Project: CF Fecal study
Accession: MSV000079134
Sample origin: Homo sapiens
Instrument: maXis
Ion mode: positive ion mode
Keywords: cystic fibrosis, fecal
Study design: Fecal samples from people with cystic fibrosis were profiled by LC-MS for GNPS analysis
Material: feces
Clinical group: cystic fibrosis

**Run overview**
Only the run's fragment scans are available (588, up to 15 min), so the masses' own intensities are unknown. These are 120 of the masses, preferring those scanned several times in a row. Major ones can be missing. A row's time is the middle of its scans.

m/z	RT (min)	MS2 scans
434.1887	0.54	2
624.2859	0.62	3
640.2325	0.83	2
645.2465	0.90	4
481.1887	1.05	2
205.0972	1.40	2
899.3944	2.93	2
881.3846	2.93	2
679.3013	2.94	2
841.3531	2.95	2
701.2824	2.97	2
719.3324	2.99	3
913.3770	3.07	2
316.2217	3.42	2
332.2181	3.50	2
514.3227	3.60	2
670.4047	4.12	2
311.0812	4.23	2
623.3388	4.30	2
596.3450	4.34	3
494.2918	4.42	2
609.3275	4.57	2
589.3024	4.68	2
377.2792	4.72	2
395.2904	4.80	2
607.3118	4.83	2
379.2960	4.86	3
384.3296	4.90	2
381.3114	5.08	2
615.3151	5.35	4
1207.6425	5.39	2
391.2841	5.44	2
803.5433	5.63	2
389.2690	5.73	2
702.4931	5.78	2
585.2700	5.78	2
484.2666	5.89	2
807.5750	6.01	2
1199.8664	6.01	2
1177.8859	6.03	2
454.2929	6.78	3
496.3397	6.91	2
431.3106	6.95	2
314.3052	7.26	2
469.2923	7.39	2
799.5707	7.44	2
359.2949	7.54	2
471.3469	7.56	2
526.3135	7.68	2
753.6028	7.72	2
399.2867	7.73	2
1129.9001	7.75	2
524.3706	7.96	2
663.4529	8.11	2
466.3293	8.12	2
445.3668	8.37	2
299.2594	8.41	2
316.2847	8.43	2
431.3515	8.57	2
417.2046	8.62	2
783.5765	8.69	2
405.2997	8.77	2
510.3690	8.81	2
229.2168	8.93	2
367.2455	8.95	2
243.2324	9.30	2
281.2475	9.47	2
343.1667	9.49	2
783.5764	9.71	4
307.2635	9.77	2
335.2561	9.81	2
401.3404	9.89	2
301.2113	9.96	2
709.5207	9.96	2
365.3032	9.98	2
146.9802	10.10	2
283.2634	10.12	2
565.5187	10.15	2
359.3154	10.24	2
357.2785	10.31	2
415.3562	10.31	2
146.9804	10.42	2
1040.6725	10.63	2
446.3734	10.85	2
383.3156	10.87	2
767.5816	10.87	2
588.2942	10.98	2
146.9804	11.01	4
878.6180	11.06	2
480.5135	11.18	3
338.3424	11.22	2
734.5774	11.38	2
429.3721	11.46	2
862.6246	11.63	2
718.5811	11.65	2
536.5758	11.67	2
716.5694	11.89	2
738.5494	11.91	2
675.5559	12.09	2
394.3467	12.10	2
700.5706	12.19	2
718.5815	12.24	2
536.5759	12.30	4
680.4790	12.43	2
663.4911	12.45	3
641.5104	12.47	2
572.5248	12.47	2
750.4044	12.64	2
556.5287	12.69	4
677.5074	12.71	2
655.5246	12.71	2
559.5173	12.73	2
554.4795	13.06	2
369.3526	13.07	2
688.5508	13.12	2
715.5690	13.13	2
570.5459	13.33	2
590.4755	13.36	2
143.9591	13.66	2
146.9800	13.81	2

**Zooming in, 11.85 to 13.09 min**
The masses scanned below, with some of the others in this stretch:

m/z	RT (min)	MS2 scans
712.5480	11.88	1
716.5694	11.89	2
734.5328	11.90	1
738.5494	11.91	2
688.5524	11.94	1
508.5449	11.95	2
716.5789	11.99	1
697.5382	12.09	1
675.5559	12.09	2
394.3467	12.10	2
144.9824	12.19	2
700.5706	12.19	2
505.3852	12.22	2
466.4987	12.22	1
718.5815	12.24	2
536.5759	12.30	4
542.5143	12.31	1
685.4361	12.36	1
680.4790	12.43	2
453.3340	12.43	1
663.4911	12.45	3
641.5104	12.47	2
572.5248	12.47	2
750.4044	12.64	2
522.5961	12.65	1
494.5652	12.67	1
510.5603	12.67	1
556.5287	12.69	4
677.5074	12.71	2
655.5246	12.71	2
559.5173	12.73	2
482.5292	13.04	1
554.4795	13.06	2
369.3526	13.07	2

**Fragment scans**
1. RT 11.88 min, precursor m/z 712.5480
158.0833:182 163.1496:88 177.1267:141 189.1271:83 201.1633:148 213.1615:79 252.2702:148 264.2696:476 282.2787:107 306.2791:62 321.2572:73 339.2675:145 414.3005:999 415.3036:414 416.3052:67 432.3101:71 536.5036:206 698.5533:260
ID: Peaks explained: 414.3005 C26H40NO3+, 264.2696 C18H34N+. Ion C44H74NO6+, likely [M+H]+ of C44H73NO6; structure open. (p = 0.81).
Chance of each structure for C44H73NO6 [M+H]+: 47% CCCCCC=CCC=CCCCCCCCC(=O)OC1CCC2(C)C(CCC3C2CC(O)C2(C)C(C(C)CCC(=O)NCC(=O)O)CCC32)C1; 5% CCCCCC=CCC=CCCCCCCCC(=O)OC1CCC2(C)C(C1)CC(O)C1C2CCC2(C)C(C(C)CCC(=O)NCC(=O)O)CCC12 (in silico); 48% other

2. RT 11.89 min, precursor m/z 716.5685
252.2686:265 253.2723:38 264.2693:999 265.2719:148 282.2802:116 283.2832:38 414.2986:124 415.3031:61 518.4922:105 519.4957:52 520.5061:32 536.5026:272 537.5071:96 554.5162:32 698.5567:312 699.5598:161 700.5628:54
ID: Assigned ions: 698.5567 C40H76NO8+, 536.5026 C34H66NO3+, 264.2693 C18H34N+, 252.2686 C17H34N+. Tentative: HexCer 34:1;O3 (C40H77NO9, [M+H]+). Only the total of carbons and double bonds is known. Compound class: hexosylceramide.

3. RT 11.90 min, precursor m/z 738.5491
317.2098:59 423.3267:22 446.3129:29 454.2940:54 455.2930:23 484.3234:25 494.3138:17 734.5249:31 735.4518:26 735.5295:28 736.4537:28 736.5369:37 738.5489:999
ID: Comes out with scan 2, and the two masses fit one molecule, C40H77NO9, as [M+H]+ there and [M+Na]+ here. The ion is then C40H77NNaO9+.

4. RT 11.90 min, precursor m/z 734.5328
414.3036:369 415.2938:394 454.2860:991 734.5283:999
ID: Comes out with scan 1, and the two masses fit one molecule, C44H73NO6, as [M+H]+ there and [M+Na]+ here. That would make the ion C44H73NNaO6+.

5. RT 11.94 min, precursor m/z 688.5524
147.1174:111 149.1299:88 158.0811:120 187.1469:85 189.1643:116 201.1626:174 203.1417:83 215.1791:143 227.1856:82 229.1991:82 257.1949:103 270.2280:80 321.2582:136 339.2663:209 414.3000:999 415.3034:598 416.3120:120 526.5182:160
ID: Fragments: 415.3034 C23H43O6+, 414.3000 C26H40NO3+, 339.2663 C24H35O+, 201.1626 C15H21+. Tentatively CCCCCCCCCCCCCCCC(=O)OC1CCC2(C)C(CCC3C2CC(O)C2(C)C(C(C)CCC(=O)NCC(=O)O)CCC32)C1 or a related isomer (C42H73NO6, [M+H]+). (p = 0.52). Class: Steroids and steroid derivatives.
Chance of each structure for C42H73NO6 [M+H]+: 20% CCCCCCCCCCCCCCCC(=O)OC1CCC2(C)C(CCC3C2CC(O)C2(C)C(C(C)CCC(=O)NCC(=O)O)CCC32)C1; 7% CCCCCCCCCCCCCCCC(=O)OC1CC2C(CCC3CC(O)CCC32C)C2CCC(C(C)CCC(=O)NCC(=O)O)C12C (in silico); 3% CCCCCCCCCCCCCCCC(=O)OC1CC2CC(O)CCC2(C)C2CCC3(C)C(C(C)CCC(=O)NCC(=O)O)CCC3C12 (in silico); 70% other

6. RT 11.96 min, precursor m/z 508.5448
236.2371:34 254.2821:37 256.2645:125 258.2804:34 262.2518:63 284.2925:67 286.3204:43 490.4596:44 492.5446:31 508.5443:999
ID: Peaks explained: 258.2804 C16H36NO+, 256.2645 C16H34NO+, 236.2371 C16H30N+. Ion formula probably C34H70NO+.

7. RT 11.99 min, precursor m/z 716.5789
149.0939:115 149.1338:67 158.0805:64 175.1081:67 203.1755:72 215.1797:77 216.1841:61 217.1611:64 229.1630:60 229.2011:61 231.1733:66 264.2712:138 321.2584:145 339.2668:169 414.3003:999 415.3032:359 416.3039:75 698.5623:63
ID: Ion C44H78NO6+, likely [M+H]+ of C44H77NO6; structure open. This scan alone may not settle the call. (p = 0.70).
Chance of each structure for C44H77NO6 [M+H]+: 30% CCCCCCCCCCCCCCCCCC(=O)OC1CCC2(C)C(CCC3C2CC(O)C2(C)C(C(C)CCC(=O)NCC(=O)O)CCC32)C1; 70% other

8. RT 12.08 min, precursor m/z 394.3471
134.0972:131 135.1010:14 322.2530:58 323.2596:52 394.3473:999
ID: Fragment formulas: 322.2530 C23H32N+, 134.0972 C9H12N+. [M+H]+ of C28H43N, probably DODPA, CC(C)(C)CC(C)(C)c1ccc(Nc2ccc(C(C)(C)CC(C)(C)C)cc2)cc1. (p = 0.71). Class: Benzene and substituted derivatives.
Chance of each structure for C28H43N [M+H]+: 71% DODPA, CC(C)(C)CC(C)(C)c1ccc(Nc2ccc(C(C)(C)CC(C)(C)C)cc2)cc1; 12% CCCCCC(C)(C)c1ccc(Nc2ccc(C(C)(C)CCCCC)cc2)cc1; 4% CCC(C)(C)C(C)(C)c1ccc(Nc2ccc(C(C)(C)C(C)(C)CC)cc2)cc1; 13% other

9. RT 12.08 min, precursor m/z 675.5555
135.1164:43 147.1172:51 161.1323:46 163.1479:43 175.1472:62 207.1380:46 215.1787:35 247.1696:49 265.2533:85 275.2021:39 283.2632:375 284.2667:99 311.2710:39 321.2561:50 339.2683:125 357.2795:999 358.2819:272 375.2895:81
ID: Fragments: 375.2895 C24H39O3+, 357.2795 C24H37O2+, 339.2683 C24H35O+, 283.2632 C18H35O2+, 265.2533 C18H33O+, 175.1472 C13H19+. Ion C42H75O6+, likely [M+H]+ of C42H74O6; structure open. (p = 0.89). Class: Steroids and steroid derivatives.
Chance of each structure for C42H74O6 [M+H]+: 8% CCCCCCC(O)CCCCCCCCCCC(=O)OC1CCC2(C)C(CCC3C2CC(O)C2(C)C(C(C)CCC(=O)O)CCC32)C1 (in silico); 6% CCCCCCC(O)CCCCCCCCCCC(=O)OC1CCC2(C)C(C1)CC(O)C1C2CCC2(C)C(C(C)CCC(=O)O)CCC12 (in silico); 86% other

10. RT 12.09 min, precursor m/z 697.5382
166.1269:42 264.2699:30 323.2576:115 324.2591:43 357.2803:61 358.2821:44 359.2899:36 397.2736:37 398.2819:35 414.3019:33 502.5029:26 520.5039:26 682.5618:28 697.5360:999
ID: Appears at about the same time as scan 9, and together they fit one molecule, C42H74O6, as [M+H]+ there and [M+Na]+ here. That would make the ion C42H74NaO6+.

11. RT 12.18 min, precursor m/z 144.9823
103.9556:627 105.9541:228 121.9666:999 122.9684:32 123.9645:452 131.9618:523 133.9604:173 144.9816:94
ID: Reads as inorganic or metal-containing ion. (p = 0.80)

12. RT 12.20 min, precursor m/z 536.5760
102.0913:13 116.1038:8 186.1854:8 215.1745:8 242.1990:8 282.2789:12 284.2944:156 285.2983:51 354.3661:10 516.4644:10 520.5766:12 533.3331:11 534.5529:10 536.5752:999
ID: Tentatively N-octadecyloctadecanamide, CCCCCCCCCCCCCCCCCCNC(=O)CCCCCCCCCCCCCCCCC or a related isomer (C36H73NO, [M+H]+). This scan alone may not settle the call. (p = 0.51)

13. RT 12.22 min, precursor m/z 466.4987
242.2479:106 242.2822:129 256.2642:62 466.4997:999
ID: Fragment formulas: 256.2642 C16H34NO+, 242.2479 C15H32NO+. Ion formula probably C31H64NO+. (p = 0.82).
Chance of each structure for C31H63NO [M+H]+: 7% 2-hexyl-2-methyl-N-(7-methyltetradecan-7-yl)nonanamide, CCCCCCCC(C)(CCCCCC)NC(=O)C(C)(CCCCCC)CCCCCCC; 4% 2-(pentadecan-8-ylamino)-4-pentylundecan-3-one, CCCCCCCC(CCCCCCC)NC(C)C(=O)C(CCCCC)CCCCCCC; 89% other

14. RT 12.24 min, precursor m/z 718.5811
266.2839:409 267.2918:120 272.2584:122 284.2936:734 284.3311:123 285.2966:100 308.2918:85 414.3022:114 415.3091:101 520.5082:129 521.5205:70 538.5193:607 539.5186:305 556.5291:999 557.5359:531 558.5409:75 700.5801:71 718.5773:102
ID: Fragment formulas: 556.5291 C34H70NO4+, 538.5193 C34H68NO3+, 284.2936 C18H38NO+, 266.2839 C18H36N+. Tentatively the lipid HexCer 34:0;O3 (C40H79NO9, [M+H]+). (p = 0.57)

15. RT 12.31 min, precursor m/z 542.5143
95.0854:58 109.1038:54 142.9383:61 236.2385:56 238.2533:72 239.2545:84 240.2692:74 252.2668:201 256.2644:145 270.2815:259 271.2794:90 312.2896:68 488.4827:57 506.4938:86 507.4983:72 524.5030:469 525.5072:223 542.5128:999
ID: Assigned product ions: 524.5030 C33H66NO3+, 506.4938 C33H64NO2+, 312.2896 C19H38NO2+, 256.2644 C16H34NO+, 240.2692 C16H34N+, 238.2533 C16H32N+. Ion C33H68NO4+, likely [M+H]+ of C33H67NO4; structure open. (p = 0.94) Class: Sphingolipids.

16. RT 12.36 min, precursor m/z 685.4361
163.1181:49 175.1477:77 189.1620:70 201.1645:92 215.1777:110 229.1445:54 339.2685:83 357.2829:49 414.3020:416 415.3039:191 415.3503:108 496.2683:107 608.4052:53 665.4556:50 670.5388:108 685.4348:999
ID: [M+Na]+ of C42H63O4P, probably Tris(2,4-di-tert-butylphenyl)phosphate, CC(C)(C)c1ccc(OP(=O)(Oc2ccc(C(C)(C)C)cc2C(C)(C)C)Oc2ccc(C(C)(C)C)cc2C(C)(C)C)c(C(C)(C)C)c1. (p = 0.73) Class: Organic phosphoric acids and derivatives. Another ion of the same compound would help confirm this.

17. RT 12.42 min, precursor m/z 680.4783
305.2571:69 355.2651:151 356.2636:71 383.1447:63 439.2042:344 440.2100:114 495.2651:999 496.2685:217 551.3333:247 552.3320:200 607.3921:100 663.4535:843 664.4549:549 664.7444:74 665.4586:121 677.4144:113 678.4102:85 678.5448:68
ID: Appears at about the same time as scan 16, and together they fit one molecule, C42H63O4P, as [M+Na]+ there and [M+NH4]+ here. Peaks explained: 663.4535 C42H64O4P+, 607.3921 C38H56O4P+, 495.2651 C30H40O4P+, 439.2042 C26H32O4P+. [M+NH4]+ of C42H63O4P, probably Tris(2,4-di-tert-butylphenyl)phosphate, CC(C)(C)c1ccc(OP(=O)(Oc2ccc(C(C)(C)C)cc2C(C)(C)C)Oc2ccc(C(C)(C)C)cc2C(C)(C)C)c(C(C)(C)C)c1. (p = 0.77). Class: Organic phosphoric acids and derivatives.
Chance of each structure for C42H63O4P [M+NH4]+: 77% Tris(2,4-di-tert-butylphenyl)phosphate, CC(C)(C)c1ccc(OP(=O)(Oc2ccc(C(C)(C)C)cc2C(C)(C)C)Oc2ccc(C(C)(C)C)cc2C(C)(C)C)c(C(C)(C)C)c1; 23% other

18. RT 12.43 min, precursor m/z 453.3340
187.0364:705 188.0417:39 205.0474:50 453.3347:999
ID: Ion formula probably C28H46NaO3+. (p = 0.58).
Chance of each structure for C28H46O3 [M+Na]+: 11% Cc1c(O)cc2c(c1C=O)OC(C)(CCCC(C)CCCC(C)CCCC(C)C)CC2; 10% Cc1cc(O)c(C=O)c2c1OC(C)(CCCC(C)CCCC(C)CCCC(C)C)CC2; 6% CC(=O)c1c(O)ccc2c1OC(C)(CCCC(C)CCCC(C)CCCC(C)C)CC2; 4% CC(=O)c1cc2c(cc1O)OC(C)(CCCC(C)CCCC(C)CCCC(C)C)CC2; 69% other

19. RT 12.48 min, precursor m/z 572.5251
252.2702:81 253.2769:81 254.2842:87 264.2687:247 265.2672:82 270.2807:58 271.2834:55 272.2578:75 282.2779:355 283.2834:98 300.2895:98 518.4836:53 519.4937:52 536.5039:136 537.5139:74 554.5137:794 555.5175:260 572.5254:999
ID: Peaks explained: 554.5137 C34H68NO4+, 282.2779 C18H36NO+. Ion C34H70NO5+, likely [M+H]+ of C34H69NO5; structure open. (p = 0.95)

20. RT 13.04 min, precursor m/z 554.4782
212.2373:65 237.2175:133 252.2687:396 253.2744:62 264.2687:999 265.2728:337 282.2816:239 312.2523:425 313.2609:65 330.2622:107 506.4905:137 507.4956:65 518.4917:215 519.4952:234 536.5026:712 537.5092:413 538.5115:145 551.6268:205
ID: Assigned ions: 312.2523 C18H34NO3+, 264.2687 C18H34N+, 252.2687 C17H34N+. Tentatively CC(C)CCCCCCCCCCCC(=O)OC(CCCCCCCCCCC(C)C)CC(=O)NCC(=O)O or a related isomer (C33H63NO5, [M+H]+). Much of the strong signal is not assigned to this ion.

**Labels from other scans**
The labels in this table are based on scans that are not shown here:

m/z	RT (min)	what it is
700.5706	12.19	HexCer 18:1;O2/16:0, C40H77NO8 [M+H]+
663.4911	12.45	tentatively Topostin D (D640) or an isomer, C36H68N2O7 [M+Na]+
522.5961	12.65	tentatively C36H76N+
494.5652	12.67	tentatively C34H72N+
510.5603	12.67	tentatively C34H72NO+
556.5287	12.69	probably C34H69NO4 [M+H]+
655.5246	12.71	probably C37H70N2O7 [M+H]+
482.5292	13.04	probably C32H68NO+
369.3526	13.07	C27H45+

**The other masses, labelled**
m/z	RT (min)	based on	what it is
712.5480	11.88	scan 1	probably C44H73NO6 [M+H]+
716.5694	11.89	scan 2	tentatively HexCer 34:1;O3 or an isomer, C40H77NO9 [M+H]+
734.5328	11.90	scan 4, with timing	probably [M+Na]+ of the molecule that gives 712.5480 (C44H73NO6)
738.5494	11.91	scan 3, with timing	probably [M+Na]+ of the molecule that gives 716.5694 (tentatively HexCer 34:1;O3 or an isomer)
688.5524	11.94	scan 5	tentatively CCCCCCCCCCCCCCCC(=O)OC1CCC2(C)C(CCC3C2CC(O)C2(C)C(C(C)CCC(=O)NCC(=O)O)CCC32)C1 or an isomer, C42H73NO6 [M+H]+
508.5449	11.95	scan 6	tentatively C34H70NO+
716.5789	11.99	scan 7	probably C44H77NO6 [M+H]+
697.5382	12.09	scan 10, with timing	probably [M+Na]+ of the molecule that gives 675.5559 (C42H74O6)
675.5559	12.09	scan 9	probably C42H74O6 [M+H]+
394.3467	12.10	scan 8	likely DODPA, C28H43N [M+H]+, usually a lab contaminant
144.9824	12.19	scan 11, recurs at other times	probably an inorganic or metal-containing ion (perhaps background, or a peak's tail)
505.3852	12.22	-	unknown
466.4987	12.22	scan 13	tentatively C31H64NO+
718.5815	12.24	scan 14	tentatively HexCer 34:0;O3, C40H79NO9 [M+H]+
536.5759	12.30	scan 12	tentatively N-octadecyloctadecanamide or an isomer, C36H73NO [M+H]+, usually a lab contaminant
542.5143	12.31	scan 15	probably C33H67NO4 [M+H]+
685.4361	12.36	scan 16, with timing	probably [M+Na]+ of the molecule that gives 680.4790 (likely Tris(2,4-di-tert-butylphenyl)phosphate), usually a lab contaminant
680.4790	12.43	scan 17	likely Tris(2,4-di-tert-butylphenyl)phosphate, C42H63O4P [M+NH4]+, usually a lab contaminant
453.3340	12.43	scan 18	tentatively C28H46NaO3+
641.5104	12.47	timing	probably [M+H]+ of the molecule that gives 663.4911 (tentatively Topostin D (D640) or an isomer)
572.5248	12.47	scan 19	probably C34H69NO5 [M+H]+
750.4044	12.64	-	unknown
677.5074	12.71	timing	probably [M+Na]+ of the molecule that gives 655.5246 (C37H70N2O7)
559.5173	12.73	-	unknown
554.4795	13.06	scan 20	tentatively CC(C)CCCCCCCCCCCC(=O)OC(CCCCCCCCCCC(C)C)CC(=O)NCC(=O)O or an isomer, C33H63NO5 [M+H]+ (the spectrum may be mixed)

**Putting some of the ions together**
- At 11.88 min, 2 masses probably come from one molecule, C44H73NO6: 712.5480 [M+H]+ and 734.5328 [M+Na]+.
- At 11.89 min, 2 masses probably come from one molecule, tentatively HexCer 34:1;O3 or an isomer (C40H77NO9): 716.5694 [M+H]+ and 738.5494 [M+Na]+.
- At 12.09 min, 2 masses probably come from one molecule, C42H74O6: 675.5559 [M+H]+ and 697.5382 [M+Na]+.
- At 12.43 min, 2 masses probably come from one molecule, likely Tris(2,4-di-tert-butylphenyl)phosphate (C42H63O4P), usually a lab contaminant: 680.4790 [M+NH4]+ and 685.4361 [M+Na]+.
- At 12.45 min, 2 masses probably come from one molecule, tentatively Topostin D (D640) or an isomer (C36H68N2O7): 663.4911 [M+Na]+ and 641.5104 [M+H]+.
- At 12.71 min, 2 masses probably come from one molecule, C37H70N2O7: 655.5246 [M+H]+ and 677.5074 [M+Na]+.